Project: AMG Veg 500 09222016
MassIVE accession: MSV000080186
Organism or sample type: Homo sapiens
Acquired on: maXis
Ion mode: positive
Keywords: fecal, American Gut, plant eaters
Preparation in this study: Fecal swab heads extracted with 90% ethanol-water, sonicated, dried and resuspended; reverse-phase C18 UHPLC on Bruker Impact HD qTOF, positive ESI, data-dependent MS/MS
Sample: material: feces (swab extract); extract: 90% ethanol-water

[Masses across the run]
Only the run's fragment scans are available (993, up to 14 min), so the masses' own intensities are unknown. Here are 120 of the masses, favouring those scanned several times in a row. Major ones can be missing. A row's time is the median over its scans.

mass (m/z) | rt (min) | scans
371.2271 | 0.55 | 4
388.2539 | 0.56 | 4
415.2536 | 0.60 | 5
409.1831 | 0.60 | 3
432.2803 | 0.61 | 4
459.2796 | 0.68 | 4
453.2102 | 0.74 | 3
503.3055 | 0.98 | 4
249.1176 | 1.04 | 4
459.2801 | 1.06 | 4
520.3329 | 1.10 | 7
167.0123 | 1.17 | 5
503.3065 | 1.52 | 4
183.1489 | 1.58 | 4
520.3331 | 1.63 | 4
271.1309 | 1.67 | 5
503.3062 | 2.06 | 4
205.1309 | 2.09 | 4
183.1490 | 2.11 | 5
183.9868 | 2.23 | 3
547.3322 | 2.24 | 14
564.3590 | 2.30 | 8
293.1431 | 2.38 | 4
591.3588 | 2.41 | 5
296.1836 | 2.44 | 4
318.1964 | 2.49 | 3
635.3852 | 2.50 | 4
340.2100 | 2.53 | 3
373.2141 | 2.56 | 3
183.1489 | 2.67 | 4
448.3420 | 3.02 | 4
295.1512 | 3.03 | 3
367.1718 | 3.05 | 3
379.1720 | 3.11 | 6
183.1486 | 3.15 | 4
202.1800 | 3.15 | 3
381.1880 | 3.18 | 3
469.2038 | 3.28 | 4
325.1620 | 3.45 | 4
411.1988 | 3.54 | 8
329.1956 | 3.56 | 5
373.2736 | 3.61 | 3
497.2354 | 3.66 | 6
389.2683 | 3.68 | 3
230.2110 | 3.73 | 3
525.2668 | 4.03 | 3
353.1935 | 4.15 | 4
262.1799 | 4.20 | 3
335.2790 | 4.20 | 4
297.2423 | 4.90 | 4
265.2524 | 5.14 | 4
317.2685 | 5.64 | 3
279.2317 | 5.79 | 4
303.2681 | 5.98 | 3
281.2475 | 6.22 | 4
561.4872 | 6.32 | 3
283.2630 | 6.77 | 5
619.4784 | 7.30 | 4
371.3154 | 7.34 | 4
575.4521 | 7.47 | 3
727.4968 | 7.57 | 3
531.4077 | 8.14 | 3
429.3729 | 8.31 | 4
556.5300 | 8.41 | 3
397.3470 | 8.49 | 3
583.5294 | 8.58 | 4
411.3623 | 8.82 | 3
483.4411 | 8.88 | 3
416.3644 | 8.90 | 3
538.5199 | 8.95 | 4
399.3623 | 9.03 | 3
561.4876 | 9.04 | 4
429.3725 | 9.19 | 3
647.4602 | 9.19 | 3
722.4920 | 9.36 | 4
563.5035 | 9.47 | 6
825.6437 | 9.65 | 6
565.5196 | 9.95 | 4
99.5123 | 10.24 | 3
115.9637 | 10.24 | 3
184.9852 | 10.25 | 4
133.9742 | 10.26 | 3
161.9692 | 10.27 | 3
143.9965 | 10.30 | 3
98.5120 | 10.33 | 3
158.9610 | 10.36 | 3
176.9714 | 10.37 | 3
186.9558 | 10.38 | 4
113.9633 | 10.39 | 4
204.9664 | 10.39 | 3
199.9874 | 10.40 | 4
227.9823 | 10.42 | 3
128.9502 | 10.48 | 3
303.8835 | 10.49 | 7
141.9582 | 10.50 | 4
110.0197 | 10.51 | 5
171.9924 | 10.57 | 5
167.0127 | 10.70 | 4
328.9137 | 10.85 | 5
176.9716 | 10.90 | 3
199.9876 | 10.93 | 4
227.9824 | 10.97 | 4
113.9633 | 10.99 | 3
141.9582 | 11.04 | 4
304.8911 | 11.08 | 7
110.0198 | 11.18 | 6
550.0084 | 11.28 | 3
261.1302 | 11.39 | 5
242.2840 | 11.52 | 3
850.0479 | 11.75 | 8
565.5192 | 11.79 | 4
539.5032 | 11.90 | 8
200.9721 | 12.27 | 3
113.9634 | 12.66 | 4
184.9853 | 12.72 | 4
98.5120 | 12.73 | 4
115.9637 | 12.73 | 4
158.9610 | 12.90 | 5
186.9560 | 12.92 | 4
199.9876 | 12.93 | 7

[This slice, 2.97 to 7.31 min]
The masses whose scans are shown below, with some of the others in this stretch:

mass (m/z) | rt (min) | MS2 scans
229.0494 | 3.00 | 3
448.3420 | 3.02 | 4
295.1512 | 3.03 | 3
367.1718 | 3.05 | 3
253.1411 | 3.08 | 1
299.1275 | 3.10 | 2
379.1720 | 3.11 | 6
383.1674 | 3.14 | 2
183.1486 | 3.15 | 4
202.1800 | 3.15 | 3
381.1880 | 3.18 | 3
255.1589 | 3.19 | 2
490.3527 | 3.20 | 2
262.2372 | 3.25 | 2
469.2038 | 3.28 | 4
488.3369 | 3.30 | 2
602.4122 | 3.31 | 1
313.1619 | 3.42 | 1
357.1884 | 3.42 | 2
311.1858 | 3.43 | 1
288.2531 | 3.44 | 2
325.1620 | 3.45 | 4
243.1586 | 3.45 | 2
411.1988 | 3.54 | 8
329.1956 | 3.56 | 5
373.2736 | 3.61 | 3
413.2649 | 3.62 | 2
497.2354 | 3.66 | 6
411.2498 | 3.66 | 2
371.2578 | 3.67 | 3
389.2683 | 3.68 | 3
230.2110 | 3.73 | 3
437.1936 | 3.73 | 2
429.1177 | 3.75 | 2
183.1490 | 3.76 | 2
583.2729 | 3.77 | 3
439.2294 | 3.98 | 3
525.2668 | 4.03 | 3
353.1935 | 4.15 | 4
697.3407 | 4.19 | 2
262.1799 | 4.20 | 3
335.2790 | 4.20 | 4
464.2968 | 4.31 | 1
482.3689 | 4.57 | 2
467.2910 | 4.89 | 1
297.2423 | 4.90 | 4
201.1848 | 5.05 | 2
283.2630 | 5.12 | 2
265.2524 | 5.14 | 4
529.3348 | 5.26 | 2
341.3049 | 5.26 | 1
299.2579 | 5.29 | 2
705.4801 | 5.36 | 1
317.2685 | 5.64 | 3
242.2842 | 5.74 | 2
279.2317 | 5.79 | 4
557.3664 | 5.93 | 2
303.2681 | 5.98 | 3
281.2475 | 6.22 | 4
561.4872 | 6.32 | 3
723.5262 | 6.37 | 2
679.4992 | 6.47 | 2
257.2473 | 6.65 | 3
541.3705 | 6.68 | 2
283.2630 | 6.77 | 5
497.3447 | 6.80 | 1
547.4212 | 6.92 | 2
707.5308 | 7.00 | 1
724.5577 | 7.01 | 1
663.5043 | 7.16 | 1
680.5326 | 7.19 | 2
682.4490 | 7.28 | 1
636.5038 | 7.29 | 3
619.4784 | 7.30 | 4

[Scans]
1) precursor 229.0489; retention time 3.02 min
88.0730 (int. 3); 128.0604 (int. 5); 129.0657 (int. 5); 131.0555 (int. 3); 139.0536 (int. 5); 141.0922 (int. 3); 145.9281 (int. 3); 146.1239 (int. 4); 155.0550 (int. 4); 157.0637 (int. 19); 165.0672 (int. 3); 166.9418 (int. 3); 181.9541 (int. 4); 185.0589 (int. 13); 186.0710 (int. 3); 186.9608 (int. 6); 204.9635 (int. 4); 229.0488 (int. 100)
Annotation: Tentative composition C13H9O4+.

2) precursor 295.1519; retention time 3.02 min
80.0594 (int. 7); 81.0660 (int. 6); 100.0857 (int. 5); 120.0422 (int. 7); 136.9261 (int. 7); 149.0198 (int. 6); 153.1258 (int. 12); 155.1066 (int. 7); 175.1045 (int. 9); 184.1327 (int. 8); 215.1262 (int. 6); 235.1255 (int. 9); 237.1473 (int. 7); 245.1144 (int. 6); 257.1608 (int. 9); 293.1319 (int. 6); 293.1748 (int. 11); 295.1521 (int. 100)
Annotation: The ion is C14H24NaO5+. A better scan would help confirm this.

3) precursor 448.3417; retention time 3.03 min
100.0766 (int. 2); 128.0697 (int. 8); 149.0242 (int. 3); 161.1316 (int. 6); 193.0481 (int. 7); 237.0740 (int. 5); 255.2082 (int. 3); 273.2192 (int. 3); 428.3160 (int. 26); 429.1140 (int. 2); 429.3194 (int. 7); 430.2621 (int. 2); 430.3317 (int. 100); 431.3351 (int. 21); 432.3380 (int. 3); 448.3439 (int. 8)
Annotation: The ion is C27H46NO4+. Class: Steroids and steroid derivatives. A better scan would help confirm this.
Peaks: m/z 448.3439 C27H46NO4+ precursor; m/z 430.3317 C27H44NO3+; m/z 161.1316 C12H17+; m/z 128.0697 C6H10NO2+

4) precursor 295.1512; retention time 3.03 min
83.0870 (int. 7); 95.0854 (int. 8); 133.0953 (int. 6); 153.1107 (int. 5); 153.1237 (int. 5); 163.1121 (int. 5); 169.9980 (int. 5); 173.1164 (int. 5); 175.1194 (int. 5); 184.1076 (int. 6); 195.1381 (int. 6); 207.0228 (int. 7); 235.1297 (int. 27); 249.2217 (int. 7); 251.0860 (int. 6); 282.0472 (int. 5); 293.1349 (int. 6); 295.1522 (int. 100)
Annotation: Tentative composition C14H24NaO5+.

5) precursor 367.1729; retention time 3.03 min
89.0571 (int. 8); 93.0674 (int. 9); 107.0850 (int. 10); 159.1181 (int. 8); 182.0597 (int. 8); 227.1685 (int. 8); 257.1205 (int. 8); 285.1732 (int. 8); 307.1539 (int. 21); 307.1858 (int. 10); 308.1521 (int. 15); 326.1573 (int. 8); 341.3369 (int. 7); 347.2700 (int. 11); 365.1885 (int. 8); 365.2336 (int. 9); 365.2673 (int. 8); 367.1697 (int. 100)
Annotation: By mass alone: 107.0850 C8H11+.

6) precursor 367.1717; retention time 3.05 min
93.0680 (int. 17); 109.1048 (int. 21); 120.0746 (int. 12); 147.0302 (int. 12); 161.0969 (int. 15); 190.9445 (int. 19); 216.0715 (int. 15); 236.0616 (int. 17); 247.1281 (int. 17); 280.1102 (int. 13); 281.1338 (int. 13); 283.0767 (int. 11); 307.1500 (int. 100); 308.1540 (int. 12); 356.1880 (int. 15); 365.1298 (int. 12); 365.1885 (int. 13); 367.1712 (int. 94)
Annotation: Tentative composition C17H28NaO7+. A better scan would help confirm this.

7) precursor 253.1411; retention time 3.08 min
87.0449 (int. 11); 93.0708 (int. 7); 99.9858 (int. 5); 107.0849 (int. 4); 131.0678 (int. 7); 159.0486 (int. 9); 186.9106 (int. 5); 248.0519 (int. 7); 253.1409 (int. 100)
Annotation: Tentative composition C12H22NaO4+. Another ion of the same compound would help confirm this.

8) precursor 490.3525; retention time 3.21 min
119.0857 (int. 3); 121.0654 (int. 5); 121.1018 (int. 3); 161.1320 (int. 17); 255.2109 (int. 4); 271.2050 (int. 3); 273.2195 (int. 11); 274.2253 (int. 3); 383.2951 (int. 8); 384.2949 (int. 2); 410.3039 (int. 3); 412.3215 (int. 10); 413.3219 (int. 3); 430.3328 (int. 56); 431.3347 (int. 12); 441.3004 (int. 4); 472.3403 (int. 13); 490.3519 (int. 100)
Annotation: The ion is C29H48NO5+. Class: Steroids and steroid derivatives.
Peaks: m/z 490.3519 C29H48NO5+ precursor; m/z 472.3403 C29H46NO4+; m/z 441.3004 C28H41O4+; m/z 430.3328 C27H44NO3+; m/z 412.3215 C27H42NO2+; m/z 410.3039 C27H40NO2+; m/z 383.2951 C26H39O2+; m/z 271.2050 C19H27O+; m/z 255.2109 C19H27+; m/z 161.1320 C12H17+; m/z 121.1018 C9H13+; m/z 121.0654 C8H9O+; m/z 119.0857 C9H11+

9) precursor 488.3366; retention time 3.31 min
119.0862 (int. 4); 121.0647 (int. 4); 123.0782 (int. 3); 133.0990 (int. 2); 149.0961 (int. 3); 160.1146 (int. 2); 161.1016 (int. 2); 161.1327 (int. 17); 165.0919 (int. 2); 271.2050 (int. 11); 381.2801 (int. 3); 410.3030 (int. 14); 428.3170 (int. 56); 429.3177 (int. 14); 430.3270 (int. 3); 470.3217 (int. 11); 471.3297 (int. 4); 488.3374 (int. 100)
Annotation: Likely formula C29H45NO5 ([M+H]+, ion C29H46NO5+).
Peaks: m/z 488.3374 C29H46NO5+ precursor; m/z 428.3170 C27H42NO3+; m/z 410.3030 C27H40NO2+; m/z 381.2801 C26H37O2+; m/z 271.2050 C19H27O+; m/z 161.1327 C12H17+; m/z 149.0961 C10H13O+; m/z 121.0647 C8H9O+; m/z 119.0862 C9H11+

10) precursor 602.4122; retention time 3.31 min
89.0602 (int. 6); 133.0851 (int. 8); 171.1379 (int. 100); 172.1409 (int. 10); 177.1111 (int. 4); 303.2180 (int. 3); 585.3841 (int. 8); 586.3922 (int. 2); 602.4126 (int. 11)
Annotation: Tentatively CCCCCCCC(=O)OCCOCCOCCOCCOCCOCCOCCOCCOCCOCCO (C28H56O12, [M+NH4]+).
Candidates for C28H56O12 [M+NH4]+, with the chance of each: CCCCCCCC(=O)OCCOCCOCCOCCOCCOCCOCCOCCOCCOCCO (0.59); CCCCC(CC)C(=O)OCCOCCOCCOCCOCCOCCOCCOCCOCCOCCO (0.19); none of these (0.22)
Peaks: m/z 602.4126 C28H60NO12+ precursor; m/z 585.3841 C28H57O12+; m/z 177.1111 C8H17O4+; m/z 171.1379 C10H19O2+; m/z 133.0851 C6H13O3+; m/z 89.0602 C4H9O2+

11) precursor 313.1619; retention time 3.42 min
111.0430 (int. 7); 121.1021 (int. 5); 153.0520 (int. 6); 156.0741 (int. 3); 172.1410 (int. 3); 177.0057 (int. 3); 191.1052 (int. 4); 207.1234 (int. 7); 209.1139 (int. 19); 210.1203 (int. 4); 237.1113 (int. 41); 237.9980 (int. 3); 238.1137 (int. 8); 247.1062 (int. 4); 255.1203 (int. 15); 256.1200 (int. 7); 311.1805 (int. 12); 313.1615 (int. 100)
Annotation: Tentative composition C14H26NaO6+.

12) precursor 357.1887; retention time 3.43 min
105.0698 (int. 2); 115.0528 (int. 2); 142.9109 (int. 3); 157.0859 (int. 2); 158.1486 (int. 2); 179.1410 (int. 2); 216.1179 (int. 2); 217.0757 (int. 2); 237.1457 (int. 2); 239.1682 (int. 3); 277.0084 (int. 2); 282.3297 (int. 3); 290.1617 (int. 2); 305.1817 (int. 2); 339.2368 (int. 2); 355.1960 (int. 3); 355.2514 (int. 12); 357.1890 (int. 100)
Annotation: Tentative composition C18H29O7+. A better scan would help confirm this.

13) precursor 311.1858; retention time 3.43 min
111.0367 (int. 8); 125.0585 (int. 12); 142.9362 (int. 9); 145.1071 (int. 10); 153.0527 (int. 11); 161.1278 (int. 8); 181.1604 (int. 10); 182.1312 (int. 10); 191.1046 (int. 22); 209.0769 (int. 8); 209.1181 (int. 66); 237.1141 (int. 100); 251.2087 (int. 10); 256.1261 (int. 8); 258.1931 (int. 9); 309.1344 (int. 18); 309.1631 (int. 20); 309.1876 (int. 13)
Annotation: Tentative composition C17H27O5+. A better scan would help confirm this.

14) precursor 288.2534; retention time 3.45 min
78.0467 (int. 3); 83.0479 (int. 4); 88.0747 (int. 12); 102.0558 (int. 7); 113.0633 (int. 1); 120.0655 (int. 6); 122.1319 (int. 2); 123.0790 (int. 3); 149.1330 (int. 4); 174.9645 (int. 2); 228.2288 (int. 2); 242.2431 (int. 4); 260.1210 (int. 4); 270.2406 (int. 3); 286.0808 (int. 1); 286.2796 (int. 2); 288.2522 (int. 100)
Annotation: Likely formula C16H33NO3 ([M+H]+, ion C16H34NO3+).
Peaks: m/z 288.2522 C16H34NO3+ precursor; m/z 149.1330 C11H17+; m/z 120.0655 C4H10NO3+; m/z 102.0558 C4H8NO2+; m/z 88.0747 C4H10NO+; m/z 78.0467 C6H6+•

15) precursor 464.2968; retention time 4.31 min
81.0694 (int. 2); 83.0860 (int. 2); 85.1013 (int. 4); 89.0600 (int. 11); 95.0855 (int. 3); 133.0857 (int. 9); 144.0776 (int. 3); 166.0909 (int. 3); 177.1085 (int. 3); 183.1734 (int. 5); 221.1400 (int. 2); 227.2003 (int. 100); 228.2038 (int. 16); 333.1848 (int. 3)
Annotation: By mass alone: 133.0857 C6H13O3+, 89.0600 C4H9O2+.

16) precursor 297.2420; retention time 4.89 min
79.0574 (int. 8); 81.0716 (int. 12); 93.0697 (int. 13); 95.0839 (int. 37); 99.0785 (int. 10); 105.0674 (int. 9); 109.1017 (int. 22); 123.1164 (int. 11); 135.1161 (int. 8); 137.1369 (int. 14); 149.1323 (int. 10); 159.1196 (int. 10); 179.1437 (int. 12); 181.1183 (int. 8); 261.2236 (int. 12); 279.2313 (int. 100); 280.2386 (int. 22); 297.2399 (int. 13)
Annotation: The ion is C18H33O3+.
Peaks: m/z 297.2399 C18H33O3+ precursor; m/z 279.2313 C18H31O2+; m/z 179.1437 C12H19O+; m/z 149.1323 C11H17+; m/z 135.1161 C10H15+; m/z 123.1164 C9H15+; m/z 109.1017 C8H13+; m/z 93.0697 C7H9+

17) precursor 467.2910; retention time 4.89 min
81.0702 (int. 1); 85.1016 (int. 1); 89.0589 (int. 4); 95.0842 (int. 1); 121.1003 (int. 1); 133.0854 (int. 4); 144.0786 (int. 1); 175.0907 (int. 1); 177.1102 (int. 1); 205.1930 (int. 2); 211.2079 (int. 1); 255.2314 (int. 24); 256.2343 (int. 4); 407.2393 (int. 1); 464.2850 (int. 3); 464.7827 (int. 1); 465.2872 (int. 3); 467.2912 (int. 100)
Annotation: By mass alone: 121.1003 C9H13+, 89.0589 C4H9O2+.

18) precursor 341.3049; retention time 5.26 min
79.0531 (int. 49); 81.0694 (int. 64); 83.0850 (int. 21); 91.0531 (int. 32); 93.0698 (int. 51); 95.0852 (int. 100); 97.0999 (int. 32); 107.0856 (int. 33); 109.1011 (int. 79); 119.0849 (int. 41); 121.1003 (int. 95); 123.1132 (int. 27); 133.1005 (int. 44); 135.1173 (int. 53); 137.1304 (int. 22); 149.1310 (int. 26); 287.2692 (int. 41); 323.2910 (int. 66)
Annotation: Likely formula C21H40O3 ([M+H]+, ion C21H41O3+).
Candidates for C21H40O3 [M+H]+, with the chance of each: henicosa-12,15-diene-1,2,4-triol, CCCCCC=CCC=CCCCCCCCC(O)CC(O)CO (0.27); henicosa-12,15-diene-1,2,3-triol, CCCCCC=CCC=CCCCCCCCCC(O)C(O)CO (0.05); none of these (0.68)
Peaks: m/z 135.1173 C10H15+; m/z 133.1005 C10H13+; m/z 121.1003 C9H13+; m/z 119.0849 C9H11+; m/z 109.1011 C8H13+; m/z 107.0856 C8H11+; m/z 95.0852 C7H11+; m/z 93.0698 C7H9+; m/z 83.0850 C6H11+; m/z 81.0694 C6H9+; m/z 79.0531 C6H7+

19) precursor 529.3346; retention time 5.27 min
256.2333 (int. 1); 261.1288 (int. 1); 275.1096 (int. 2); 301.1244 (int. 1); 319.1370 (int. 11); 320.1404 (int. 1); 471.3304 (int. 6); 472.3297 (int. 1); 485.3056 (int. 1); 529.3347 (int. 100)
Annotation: Likely formula C26H50O9 ([M+Na]+, ion C26H50NaO9+).
Candidates for C26H50O9 [M+Na]+, with the chance of each: CCCCCCCCCCCCCC(=O)OCCOCCOCCOCCOCCOCC(=O)O (in silico) (0.21); none of these (0.79)
Peaks: m/z 529.3347 C26H50NaO9+ precursor; m/z 485.3056 C24H46NaO8+; m/z 301.1244 C12H22NaO7+; m/z 275.1096 C10H20NaO7+

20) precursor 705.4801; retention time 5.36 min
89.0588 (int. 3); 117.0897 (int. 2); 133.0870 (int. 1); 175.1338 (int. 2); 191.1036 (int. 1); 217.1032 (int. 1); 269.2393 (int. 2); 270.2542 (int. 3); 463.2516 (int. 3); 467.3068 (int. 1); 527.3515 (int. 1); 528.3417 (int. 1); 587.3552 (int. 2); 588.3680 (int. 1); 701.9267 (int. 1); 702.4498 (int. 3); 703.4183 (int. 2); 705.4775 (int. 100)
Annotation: By mass alone: 89.0588 C4H9O2+.

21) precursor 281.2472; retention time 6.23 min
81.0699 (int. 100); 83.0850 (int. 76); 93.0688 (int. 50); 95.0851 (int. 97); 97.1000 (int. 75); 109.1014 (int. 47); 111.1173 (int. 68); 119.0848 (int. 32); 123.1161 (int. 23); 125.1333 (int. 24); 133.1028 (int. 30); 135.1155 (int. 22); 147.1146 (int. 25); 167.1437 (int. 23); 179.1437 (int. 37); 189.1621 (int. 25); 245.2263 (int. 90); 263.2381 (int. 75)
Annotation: The ion is C18H33O2+.
Peaks: m/z 245.2263 C18H29+; m/z 179.1437 C12H19O+; m/z 167.1437 C11H19O+; m/z 125.1333 C9H17+; m/z 123.1161 C9H15+; m/z 119.0848 C9H11+; m/z 111.1173 C8H15+; m/z 109.1014 C8H13+; m/z 95.0851 C7H11+; m/z 93.0688 C7H9+; m/z 83.0850 C6H11+; m/z 81.0699 C6H9+

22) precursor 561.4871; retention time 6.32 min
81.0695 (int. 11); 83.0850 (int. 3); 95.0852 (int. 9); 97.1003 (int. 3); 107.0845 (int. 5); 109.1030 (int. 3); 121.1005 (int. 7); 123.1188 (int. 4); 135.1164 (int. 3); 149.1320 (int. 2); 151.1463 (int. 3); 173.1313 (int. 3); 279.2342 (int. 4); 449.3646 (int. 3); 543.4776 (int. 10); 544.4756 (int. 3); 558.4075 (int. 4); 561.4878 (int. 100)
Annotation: The ion is C36H65O4+.
Peaks: m/z 561.4878 C36H65O4+ precursor; m/z 543.4776 C36H63O3+; m/z 173.1313 C13H17+; m/z 149.1320 C11H17+; m/z 135.1164 C10H15+; m/z 121.1005 C9H13+; m/z 107.0845 C8H11+; m/z 97.1003 C7H13+; m/z 95.0852 C7H11+; m/z 83.0850 C6H11+; m/z 81.0695 C6H9+

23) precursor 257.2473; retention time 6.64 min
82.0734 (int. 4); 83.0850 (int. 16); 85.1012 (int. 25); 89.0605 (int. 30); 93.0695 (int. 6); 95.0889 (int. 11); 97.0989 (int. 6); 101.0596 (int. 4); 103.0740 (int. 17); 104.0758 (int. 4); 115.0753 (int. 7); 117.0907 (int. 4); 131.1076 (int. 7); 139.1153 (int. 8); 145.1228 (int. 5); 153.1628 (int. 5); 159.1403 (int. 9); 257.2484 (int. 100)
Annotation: The ion is C16H33O2+.
Candidates for C16H32O2 [M+H]+, with the chance of each: Methyl pentadecanoate, CCCCCCCCCCCCCCC(=O)OC (0.16); 10,13-dimethyltetradecanoic acid, CC(C)CCC(C)CCCCCCCCC(=O)O (0.04); Ethyl myristate, CCCCCCCCCCCCCC(=O)OCC (0.04); none of these (0.76)
Peaks: m/z 257.2484 C16H33O2+ precursor; m/z 153.1628 C11H21+; m/z 145.1228 C8H17O2+; m/z 117.0907 C6H13O2+; m/z 115.0753 C6H11O2+; m/z 101.0596 C5H9O2+; m/z 93.0695 C7H9+; m/z 85.1012 C6H13+; m/z 83.0850 C6H11+

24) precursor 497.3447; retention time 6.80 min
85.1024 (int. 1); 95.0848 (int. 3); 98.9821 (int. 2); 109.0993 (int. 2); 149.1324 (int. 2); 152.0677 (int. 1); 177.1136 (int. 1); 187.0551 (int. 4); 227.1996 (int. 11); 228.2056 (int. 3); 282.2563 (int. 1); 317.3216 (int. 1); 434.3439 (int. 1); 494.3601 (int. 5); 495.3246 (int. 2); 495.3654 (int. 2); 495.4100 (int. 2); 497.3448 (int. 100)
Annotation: By mass alone: 149.1324 C11H17+, 95.0848 C7H11+.

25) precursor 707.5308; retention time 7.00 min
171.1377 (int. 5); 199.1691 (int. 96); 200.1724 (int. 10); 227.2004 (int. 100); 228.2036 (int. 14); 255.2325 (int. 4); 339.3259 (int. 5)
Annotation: [M+H]+ of C38H74O11; probably CCCCCCCCCCCC(=O)OCCOCCOCCOCCOCCOCCOCCOCCOC(=O)CCCCCCCCC or a near isomer. Class: Glycerolipids.
Peaks: m/z 339.3259 C22H43O2+; m/z 255.2325 C16H31O2+; m/z 227.2004 C14H27O2+; m/z 199.1691 C12H23O2+; m/z 171.1377 C10H19O2+

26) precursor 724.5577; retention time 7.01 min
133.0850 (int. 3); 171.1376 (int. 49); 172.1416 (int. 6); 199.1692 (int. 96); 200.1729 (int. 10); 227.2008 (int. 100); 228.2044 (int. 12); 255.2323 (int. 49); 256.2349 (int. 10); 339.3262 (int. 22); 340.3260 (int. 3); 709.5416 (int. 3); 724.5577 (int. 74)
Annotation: Elutes with scan 25, and the two masses fit one molecule, C38H74O11, as [M+H]+ there and [M+NH4]+ here. That would make the ion C38H78NO11+.
Candidates for C38H74O11 [M+NH4]+, with the chance of each: CCCCCCCCCCCC(=O)OCCOCCOCCOCCOCCOCCOCCOCCOC(=O)CCCCCCCCC (0.48); CCCCCCCCCCCCCC(=O)OCCOCCOCCOCCOCCOCCOCCOCCOC(=O)CCCCCCC (in silico) (0.06); none of these (0.46)
Peaks: m/z 724.5577 C38H78NO11+ precursor; m/z 339.3262 C22H43O2+; m/z 255.2323 C16H31O2+; m/z 227.2008 C14H27O2+; m/z 199.1692 C12H23O2+; m/z 171.1376 C10H19O2+

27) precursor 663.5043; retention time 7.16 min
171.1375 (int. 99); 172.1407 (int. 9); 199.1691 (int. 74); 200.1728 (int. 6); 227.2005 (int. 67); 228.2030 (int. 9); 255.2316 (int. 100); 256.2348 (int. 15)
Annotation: The ion is C36H71O10+. Another ion of the same compound would help confirm this.
Peaks: m/z 255.2316 C16H31O2+; m/z 227.2005 C14H27O2+; m/z 199.1691 C12H23O2+; m/z 171.1375 C10H19O2+

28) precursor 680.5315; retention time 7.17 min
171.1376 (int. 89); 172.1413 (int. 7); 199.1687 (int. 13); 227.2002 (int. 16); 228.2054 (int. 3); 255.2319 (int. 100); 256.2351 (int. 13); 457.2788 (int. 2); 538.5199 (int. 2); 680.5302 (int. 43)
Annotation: Likely formula C36H70O10 ([M+NH4]+, ion C36H74NO10+).
Candidates for C36H70O10 [M+NH4]+, with the chance of each: CCCCCCCCCCCCCC(=O)OCCOCCOCCOCCOCCOCCOCCOC(=O)CCCCCCC (in silico) (0.20); none of these (0.80)
Peaks: m/z 680.5302 C36H74NO10+ precursor; m/z 255.2319 C16H31O2+; m/z 227.2002 C14H27O2+; m/z 199.1687 C12H23O2+; m/z 171.1376 C10H19O2+

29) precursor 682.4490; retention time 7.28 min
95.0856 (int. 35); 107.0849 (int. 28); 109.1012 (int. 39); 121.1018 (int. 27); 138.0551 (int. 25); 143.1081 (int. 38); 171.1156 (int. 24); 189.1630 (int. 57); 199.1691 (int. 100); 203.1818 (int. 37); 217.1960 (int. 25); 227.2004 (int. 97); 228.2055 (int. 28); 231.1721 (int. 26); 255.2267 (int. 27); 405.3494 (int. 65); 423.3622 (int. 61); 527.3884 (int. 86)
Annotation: By mass alone: 138.0551 C7H8NO2+, 121.1018 C9H13+, 109.1012 C8H13+, 107.0849 C8H11+, 95.0856 C7H11+.

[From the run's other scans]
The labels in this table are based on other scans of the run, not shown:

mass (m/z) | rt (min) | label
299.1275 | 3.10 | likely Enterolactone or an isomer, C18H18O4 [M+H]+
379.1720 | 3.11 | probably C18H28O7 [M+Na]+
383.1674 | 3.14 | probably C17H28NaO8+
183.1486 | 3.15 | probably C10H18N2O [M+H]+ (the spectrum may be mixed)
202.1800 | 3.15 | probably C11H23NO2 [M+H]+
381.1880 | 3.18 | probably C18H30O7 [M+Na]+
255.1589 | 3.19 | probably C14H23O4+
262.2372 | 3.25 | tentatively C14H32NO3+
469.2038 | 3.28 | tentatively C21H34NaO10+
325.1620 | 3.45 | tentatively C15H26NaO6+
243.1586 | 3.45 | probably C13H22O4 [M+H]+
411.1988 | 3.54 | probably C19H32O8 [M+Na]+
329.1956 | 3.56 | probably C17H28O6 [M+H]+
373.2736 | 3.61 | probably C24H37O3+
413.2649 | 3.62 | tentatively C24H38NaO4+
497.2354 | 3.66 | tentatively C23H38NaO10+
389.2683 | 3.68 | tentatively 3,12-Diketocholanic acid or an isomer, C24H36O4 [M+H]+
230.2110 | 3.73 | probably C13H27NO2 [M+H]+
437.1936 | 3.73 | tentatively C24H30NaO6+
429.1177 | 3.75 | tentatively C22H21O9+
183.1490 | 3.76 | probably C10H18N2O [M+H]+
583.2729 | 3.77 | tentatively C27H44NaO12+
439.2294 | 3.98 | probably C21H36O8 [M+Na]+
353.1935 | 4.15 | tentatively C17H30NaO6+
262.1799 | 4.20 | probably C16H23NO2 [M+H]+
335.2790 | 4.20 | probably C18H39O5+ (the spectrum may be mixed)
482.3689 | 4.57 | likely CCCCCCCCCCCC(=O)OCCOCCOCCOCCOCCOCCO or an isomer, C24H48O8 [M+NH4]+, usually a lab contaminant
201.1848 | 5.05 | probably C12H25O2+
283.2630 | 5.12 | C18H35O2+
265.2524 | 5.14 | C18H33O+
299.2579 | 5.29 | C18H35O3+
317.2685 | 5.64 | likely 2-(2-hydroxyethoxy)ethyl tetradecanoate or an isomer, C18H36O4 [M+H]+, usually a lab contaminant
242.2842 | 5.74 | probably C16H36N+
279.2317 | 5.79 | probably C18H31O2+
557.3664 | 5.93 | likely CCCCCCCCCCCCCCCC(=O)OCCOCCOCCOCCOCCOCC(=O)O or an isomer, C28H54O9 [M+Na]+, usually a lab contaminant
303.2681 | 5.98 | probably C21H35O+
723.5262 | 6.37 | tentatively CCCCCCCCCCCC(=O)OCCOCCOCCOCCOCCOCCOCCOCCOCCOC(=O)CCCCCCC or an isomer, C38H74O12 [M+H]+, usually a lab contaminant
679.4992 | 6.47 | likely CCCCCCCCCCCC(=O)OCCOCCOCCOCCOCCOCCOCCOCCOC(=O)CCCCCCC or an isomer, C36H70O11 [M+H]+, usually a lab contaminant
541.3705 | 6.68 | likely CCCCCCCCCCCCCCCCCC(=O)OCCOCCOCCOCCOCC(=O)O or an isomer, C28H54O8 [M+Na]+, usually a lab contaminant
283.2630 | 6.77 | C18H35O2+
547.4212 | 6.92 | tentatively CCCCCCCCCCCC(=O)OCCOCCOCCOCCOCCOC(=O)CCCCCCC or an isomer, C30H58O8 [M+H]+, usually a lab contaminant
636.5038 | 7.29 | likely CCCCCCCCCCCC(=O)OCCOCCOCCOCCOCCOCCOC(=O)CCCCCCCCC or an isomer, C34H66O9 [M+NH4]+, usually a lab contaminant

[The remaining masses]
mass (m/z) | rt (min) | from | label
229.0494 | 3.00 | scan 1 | tentatively C13H9O4+
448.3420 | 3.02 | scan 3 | probably C27H46NO4+
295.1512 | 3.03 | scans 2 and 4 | probably C14H24NaO5+
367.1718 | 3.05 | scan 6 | tentatively C17H28NaO7+
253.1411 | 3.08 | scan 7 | tentatively C12H22NaO4+
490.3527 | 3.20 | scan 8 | C29H48NO5+
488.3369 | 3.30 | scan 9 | probably C29H45NO5 [M+H]+
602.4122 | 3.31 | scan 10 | tentatively CCCCCCCC(=O)OCCOCCOCCOCCOCCOCCOCCOCCOCCOCCO, C28H56O12 [M+NH4]+, usually a lab contaminant
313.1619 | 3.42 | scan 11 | tentatively C14H26NaO6+, in a PEG-type series, so probably a contaminant
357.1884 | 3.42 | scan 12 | tentatively C18H29O7+, in a PEG-type series, so probably a contaminant
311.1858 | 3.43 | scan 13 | tentatively C17H27O5+
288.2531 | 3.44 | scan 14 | probably C16H33NO3 [M+H]+
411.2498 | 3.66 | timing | probably [M+Na]+ of the molecule that gives 389.2683 (tentatively 3,12-Diketocholanic acid or an isomer)
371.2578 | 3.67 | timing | probably [M+H-H2O]+ of the molecule that gives 389.2683 (tentatively 3,12-Diketocholanic acid or an isomer)
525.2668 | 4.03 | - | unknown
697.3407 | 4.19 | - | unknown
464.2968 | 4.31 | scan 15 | unknown
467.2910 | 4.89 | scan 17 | unknown
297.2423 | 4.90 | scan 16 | C18H33O3+
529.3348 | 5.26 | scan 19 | probably C26H50O9 [M+Na]+
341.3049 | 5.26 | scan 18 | probably C21H40O3 [M+H]+
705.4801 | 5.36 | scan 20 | unknown
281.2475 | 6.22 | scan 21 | C18H33O2+
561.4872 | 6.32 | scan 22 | C36H65O4+
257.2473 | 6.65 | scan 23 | C16H33O2+
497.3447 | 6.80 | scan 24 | unknown
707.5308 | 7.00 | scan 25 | likely CCCCCCCCCCCC(=O)OCCOCCOCCOCCOCCOCCOCCOCCOC(=O)CCCCCCCCC or an isomer, C38H74O11 [M+H]+, usually a lab contaminant
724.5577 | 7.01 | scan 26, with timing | probably [M+NH4]+ of the molecule that gives 707.5308 (C38H74O11), usually a lab contaminant
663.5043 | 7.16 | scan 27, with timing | probably [M+H]+ of the molecule that gives 680.5326 (C36H70O10)
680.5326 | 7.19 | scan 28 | probably C36H70O10 [M+NH4]+
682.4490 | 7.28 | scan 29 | unknown
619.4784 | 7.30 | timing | probably [M+H]+ of the molecule that gives 636.5038 (C34H66O9), usually a lab contaminant

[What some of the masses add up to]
- At 3.68 min, 3 masses probably come from one molecule, tentatively 3,12-Diketocholanic acid or an isomer (C24H36O4): 389.2683 [M+H]+, 411.2498 [M+Na]+ and 371.2578 [M+H-H2O]+.
- At 7.00 min, 2 masses probably come from one molecule, likely CCCCCCCCCCCC(=O)OCCOCCOCCOCCOCCOCCOCCOCCOC(=O)CCCCCCCCC or an isomer (C38H74O11), usually a lab contaminant: 707.5308 [M+H]+ and 724.5577 [M+NH4]+.
- At 7.19 min, 2 masses probably come from one molecule, C36H70O10: 680.5326 [M+NH4]+ and 663.5043 [M+H]+.
- At 7.29 min, 2 masses probably come from one molecule, likely CCCCCCCCCCCC(=O)OCCOCCOCCOCCOCCOCCOC(=O)CCCCCCCCC or an isomer (C34H66O9), usually a lab contaminant: 636.5038 [M+NH4]+ and 619.4784 [M+H]+.